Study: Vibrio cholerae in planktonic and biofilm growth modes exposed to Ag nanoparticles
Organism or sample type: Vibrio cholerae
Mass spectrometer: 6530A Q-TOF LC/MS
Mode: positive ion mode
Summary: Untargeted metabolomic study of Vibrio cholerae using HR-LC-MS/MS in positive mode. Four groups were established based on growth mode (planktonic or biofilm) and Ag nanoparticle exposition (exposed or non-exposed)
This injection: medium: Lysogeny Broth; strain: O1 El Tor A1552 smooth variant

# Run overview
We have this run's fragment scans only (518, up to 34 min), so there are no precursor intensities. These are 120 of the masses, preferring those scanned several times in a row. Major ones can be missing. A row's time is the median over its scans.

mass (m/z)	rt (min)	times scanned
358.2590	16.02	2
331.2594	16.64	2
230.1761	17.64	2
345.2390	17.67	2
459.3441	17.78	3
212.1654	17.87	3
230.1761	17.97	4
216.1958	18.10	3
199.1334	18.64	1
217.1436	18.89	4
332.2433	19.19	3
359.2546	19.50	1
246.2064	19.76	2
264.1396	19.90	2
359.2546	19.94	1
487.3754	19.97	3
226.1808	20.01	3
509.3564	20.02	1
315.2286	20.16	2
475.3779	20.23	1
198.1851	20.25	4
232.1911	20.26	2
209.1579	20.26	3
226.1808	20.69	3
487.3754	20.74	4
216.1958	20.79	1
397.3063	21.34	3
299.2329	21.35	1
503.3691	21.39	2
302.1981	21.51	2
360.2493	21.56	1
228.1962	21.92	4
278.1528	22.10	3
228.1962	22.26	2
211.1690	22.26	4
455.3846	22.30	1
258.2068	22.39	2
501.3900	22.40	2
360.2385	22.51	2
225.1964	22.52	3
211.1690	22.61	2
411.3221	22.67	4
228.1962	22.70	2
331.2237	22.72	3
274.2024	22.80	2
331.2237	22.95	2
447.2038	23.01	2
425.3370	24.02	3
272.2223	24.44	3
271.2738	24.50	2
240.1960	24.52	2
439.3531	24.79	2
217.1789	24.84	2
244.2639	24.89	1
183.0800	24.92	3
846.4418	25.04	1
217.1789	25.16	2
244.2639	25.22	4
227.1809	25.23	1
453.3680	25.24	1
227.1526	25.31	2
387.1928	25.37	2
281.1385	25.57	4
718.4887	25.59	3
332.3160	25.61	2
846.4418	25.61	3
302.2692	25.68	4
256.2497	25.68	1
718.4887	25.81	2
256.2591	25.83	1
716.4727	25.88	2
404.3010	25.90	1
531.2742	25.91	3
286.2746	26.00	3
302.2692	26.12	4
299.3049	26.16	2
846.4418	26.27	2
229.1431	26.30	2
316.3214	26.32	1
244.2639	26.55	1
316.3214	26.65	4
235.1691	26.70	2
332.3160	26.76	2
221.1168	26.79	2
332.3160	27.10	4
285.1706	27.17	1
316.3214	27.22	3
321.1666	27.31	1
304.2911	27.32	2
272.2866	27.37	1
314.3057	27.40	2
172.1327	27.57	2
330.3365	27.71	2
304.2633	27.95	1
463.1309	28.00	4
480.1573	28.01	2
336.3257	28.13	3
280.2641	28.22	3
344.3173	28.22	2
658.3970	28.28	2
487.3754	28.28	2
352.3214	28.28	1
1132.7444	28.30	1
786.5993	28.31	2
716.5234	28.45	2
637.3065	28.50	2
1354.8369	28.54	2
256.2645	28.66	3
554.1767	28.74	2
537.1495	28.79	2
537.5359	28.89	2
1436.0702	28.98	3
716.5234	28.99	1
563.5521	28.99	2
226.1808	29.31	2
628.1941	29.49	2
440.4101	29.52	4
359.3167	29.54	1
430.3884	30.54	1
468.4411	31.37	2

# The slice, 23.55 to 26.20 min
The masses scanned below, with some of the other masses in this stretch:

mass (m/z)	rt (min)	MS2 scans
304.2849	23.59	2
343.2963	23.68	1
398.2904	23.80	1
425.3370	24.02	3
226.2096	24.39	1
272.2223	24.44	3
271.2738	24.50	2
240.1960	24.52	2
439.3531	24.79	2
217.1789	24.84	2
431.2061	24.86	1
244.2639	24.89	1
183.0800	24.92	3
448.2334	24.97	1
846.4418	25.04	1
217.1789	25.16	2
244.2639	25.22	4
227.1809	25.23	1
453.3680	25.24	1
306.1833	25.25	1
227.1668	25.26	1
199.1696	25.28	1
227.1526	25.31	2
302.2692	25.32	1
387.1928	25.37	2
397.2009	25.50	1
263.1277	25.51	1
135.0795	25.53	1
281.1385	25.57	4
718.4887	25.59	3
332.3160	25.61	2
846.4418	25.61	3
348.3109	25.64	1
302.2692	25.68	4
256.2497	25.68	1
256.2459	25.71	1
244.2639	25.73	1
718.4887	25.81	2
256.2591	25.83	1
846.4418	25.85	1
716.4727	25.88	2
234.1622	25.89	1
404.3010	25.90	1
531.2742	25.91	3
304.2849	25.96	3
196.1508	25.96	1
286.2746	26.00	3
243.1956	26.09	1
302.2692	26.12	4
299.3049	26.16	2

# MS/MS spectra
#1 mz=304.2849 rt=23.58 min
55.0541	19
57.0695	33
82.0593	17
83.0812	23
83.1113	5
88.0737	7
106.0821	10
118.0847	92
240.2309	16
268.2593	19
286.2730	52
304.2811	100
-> Precursor loses H2O to 286.2730. Low-mass fragments fit 57.0695 C4H9+, 55.0541 C4H7+.

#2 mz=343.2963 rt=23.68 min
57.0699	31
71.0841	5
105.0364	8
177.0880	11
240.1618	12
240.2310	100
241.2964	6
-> Composition C19H39N2O3+; not identified further. (p = 1.00)

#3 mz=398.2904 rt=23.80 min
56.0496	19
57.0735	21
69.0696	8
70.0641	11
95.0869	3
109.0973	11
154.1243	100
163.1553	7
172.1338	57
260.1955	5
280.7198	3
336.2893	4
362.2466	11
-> Composition C22H40NO5+; not identified further. A better scan would help confirm this. Some main peaks are unassigned, so the spectrum may be mixed.

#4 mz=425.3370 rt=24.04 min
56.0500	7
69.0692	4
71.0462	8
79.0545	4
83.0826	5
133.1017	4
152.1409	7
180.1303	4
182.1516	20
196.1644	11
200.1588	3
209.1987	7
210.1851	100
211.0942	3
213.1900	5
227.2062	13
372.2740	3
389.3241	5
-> Ion formula probably C24H45N2O4+. A better scan would help confirm this. (p = 0.76)

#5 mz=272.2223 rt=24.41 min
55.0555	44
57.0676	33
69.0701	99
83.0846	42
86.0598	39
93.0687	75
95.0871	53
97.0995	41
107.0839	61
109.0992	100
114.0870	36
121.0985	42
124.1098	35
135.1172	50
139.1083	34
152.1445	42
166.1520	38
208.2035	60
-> Composition C15H30NO3+; not identified further. Some main peaks are unassigned, so the spectrum may be mixed.

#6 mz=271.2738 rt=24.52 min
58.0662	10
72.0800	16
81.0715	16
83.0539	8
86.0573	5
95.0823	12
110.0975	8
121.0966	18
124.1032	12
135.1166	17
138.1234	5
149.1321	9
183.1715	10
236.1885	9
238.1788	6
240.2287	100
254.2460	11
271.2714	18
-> Precursor loses NH3 to 254.2460. Composition C16H35N2O+; not identified further. A better scan would help confirm this. Some main peaks are unassigned, so the spectrum may be mixed.

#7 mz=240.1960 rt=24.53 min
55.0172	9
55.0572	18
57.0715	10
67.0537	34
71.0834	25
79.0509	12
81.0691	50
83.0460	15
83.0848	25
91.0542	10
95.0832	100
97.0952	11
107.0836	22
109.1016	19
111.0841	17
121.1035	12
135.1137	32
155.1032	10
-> Composition C14H26NO2+; not identified further. A better scan would help confirm this. Some main peaks are unassigned, so the spectrum may be mixed.

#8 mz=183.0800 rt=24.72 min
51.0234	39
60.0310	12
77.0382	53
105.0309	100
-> C13H11O+; most likely C13H10O as [M+H]+. No structure assigned. Some main peaks are unassigned, so the spectrum may be mixed.

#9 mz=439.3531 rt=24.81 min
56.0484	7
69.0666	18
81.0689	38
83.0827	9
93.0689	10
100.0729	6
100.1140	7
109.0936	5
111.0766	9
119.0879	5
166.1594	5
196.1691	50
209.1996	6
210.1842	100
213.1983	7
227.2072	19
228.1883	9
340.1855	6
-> Ion formula probably C25H47N2O4+. (p = 0.88)

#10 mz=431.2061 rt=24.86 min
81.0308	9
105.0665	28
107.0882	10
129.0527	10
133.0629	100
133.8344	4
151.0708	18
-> Ion formula probably C24H31O7+. A better scan would help confirm this. Some main peaks are unassigned, so the spectrum may be mixed.

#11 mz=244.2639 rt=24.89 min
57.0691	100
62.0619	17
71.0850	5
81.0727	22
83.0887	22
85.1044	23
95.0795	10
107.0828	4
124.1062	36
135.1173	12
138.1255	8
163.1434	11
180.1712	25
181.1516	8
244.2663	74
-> Low-mass fragments fit 71.0850 C5H11+, 57.0691 C4H9+.

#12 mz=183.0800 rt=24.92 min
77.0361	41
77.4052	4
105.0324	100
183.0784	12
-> Precursor loses C6H6 to 105.0324. [M+H]+ of C13H10O, probably Benzophenone, O=C(c1ccccc1)c1ccccc1. (p = 0.86). Class: Benzene and substituted derivatives.
Chance of each structure for C13H10O [M+H]+:
- Benzophenone, O=C(c1ccccc1)c1ccccc1 86%
- something else 14%

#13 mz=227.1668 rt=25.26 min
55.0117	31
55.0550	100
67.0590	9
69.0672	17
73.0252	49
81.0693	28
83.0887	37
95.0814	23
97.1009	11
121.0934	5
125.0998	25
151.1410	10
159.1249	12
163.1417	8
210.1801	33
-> No confident match or formula.

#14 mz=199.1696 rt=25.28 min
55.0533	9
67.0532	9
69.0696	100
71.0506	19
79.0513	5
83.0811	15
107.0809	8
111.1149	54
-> C12H23O2+; most likely C12H22O2 as [M+H]+. No structure assigned. A better scan would help confirm this. (p = 0.84)

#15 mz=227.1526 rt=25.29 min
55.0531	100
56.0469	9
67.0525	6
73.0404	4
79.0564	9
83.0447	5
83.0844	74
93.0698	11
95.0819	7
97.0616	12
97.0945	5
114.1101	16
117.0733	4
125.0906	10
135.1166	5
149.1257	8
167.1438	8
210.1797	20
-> Low-mass fragments fit 135.1166 C10H15+, 93.0698 C7H9+.

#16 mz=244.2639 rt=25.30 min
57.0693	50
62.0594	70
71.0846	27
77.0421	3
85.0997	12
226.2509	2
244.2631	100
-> C15H34NO+; most likely C15H33NO as [M+H]+. No structure assigned. (p = 0.99).
Chance of each structure for C15H33NO [M+H]+:
- 2-(tridecan-2-ylamino)ethanol, CCCCCCCCCCCC(C)NCCO 16%
- something else 84%

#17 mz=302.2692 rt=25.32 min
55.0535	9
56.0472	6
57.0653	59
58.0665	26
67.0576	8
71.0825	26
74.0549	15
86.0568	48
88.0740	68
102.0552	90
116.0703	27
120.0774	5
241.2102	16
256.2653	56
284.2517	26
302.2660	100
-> C17H36NO3+; most likely C17H35NO3 as [M+H]+. No structure assigned.

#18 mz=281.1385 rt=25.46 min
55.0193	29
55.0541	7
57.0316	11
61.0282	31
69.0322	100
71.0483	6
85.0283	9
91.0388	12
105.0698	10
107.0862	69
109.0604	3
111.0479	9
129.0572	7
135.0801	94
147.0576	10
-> Composition C15H21O5+; not identified further. This ion alone may not settle the call. (p = 0.91)

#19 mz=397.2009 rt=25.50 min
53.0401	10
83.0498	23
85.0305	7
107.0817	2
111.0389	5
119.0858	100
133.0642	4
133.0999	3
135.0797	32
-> Composition C24H29O5+; not identified further. (p = 0.96).
Chance of each structure for C24H30O6 [M+H-H2O]+:
- Dimethyldibenzylidene sorbitol, Cc1ccc(C2OC3COC(c4ccc(C)c(C)c4)OC3C(C(O)CO)O2)cc1C 21%
- Cc1ccc(C)c(C2OC3COC(c4cc(C)ccc4C)OC3C(C(O)CO)O2)c1 7%
- something else 72%

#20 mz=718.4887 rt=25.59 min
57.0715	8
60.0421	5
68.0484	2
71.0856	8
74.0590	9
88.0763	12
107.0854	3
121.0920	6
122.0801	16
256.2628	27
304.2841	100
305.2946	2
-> Low-mass fragments fit 122.0801 C4H12NO3+, 71.0856 C5H11+.

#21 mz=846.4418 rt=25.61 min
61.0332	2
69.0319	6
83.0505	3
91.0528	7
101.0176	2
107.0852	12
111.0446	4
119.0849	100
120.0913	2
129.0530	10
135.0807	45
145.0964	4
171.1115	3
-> Low-mass fragments fit 119.0849 C9H11+, 107.0852 C8H11+.

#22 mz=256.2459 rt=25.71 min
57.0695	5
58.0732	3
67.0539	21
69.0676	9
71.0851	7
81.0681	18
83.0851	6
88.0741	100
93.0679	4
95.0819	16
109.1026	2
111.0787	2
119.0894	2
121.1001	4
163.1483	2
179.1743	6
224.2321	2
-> Unassigned.

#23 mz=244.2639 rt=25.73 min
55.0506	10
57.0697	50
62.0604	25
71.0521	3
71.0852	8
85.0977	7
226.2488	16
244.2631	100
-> C15H34NO+; most likely C15H33NO as [M+H]+. No structure assigned. (p = 0.95).
Chance of each structure for C15H33NO [M+H]+:
- 2-(tridecan-2-ylamino)ethanol, CCCCCCCCCCCC(C)NCCO 15%
- something else 85%

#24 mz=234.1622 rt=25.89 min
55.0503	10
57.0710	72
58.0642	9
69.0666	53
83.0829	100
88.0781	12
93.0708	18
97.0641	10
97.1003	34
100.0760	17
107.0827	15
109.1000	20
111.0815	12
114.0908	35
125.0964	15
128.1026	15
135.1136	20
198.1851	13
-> Precursor loses HCl to 198.1851. Low-mass fragments fit 114.0908 C6H12NO+, 97.1003 C7H13+, 58.0642 C3H8N+.

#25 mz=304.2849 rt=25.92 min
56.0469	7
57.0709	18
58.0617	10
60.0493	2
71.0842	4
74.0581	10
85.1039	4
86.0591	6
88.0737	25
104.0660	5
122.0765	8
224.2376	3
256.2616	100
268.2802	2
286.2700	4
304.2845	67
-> Ion formula probably C17H38NO3+. This ion alone may not settle the call. (p = 0.70)

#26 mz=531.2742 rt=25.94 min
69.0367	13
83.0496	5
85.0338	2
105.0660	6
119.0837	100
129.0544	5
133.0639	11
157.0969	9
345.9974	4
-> Low-mass fragments fit 157.0969 C7H13N2O2+, 129.0544 C6H9O3+.

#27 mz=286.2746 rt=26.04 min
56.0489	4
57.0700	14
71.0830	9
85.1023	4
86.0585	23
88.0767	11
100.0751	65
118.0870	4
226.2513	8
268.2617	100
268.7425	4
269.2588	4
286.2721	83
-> Precursor loses H2O to 268.2617. C17H36NO2+; most likely C17H35NO2 as [M+H]+. No structure assigned. (p = 0.89)

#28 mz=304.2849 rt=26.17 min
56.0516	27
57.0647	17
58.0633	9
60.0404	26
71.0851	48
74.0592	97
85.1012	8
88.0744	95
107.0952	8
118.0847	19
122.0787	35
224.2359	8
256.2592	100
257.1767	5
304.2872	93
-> Low-mass fragments fit 85.1012 C6H13+, 74.0592 C3H8NO+, 71.0851 C5H11+.

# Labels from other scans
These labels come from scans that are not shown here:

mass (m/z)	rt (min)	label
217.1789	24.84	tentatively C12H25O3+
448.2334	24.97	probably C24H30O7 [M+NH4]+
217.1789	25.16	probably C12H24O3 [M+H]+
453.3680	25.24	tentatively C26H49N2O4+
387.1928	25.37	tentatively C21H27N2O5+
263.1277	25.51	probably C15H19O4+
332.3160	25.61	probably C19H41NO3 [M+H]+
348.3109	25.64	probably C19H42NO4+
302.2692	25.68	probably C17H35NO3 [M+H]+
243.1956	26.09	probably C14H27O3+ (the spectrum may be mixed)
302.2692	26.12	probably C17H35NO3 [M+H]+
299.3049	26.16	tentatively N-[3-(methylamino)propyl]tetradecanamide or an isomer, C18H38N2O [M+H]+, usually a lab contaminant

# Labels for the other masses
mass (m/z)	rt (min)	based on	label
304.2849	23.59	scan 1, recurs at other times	no label (perhaps background, or a peak's tail)
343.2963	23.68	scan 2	C19H39N2O3+
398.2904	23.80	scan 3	probably C22H40NO5+ (the spectrum may be mixed)
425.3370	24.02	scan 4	tentatively C24H45N2O4+
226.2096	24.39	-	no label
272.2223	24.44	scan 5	probably C15H30NO3+ (the spectrum may be mixed)
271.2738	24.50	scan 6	probably C16H35N2O+ (the spectrum may be mixed)
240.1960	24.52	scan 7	probably C14H26NO2+ (the spectrum may be mixed)
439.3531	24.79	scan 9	tentatively C25H47N2O4+
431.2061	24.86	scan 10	tentatively C24H31O7+ (the spectrum may be mixed)
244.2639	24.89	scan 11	no label
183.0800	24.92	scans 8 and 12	likely Benzophenone, C13H10O [M+H]+, usually a lab contaminant
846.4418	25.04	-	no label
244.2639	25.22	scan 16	probably C15H33NO [M+H]+
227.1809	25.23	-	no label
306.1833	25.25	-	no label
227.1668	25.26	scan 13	no label
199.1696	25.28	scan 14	probably C12H22O2 [M+H]+
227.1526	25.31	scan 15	no label
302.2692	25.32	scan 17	probably C17H35NO3 [M+H]+
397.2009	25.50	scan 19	C24H29O5+
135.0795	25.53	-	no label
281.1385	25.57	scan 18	probably C15H21O5+
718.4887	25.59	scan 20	no label
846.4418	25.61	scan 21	no label
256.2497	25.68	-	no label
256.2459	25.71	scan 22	no label
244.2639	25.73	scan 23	probably C15H33NO [M+H]+
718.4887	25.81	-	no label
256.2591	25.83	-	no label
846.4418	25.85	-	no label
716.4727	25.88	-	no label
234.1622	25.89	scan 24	no label
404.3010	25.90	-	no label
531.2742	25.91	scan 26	no label
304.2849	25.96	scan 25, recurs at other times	tentatively C17H38NO3+ (perhaps background, or a peak's tail)
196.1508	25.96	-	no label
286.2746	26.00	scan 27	probably C17H35NO2 [M+H]+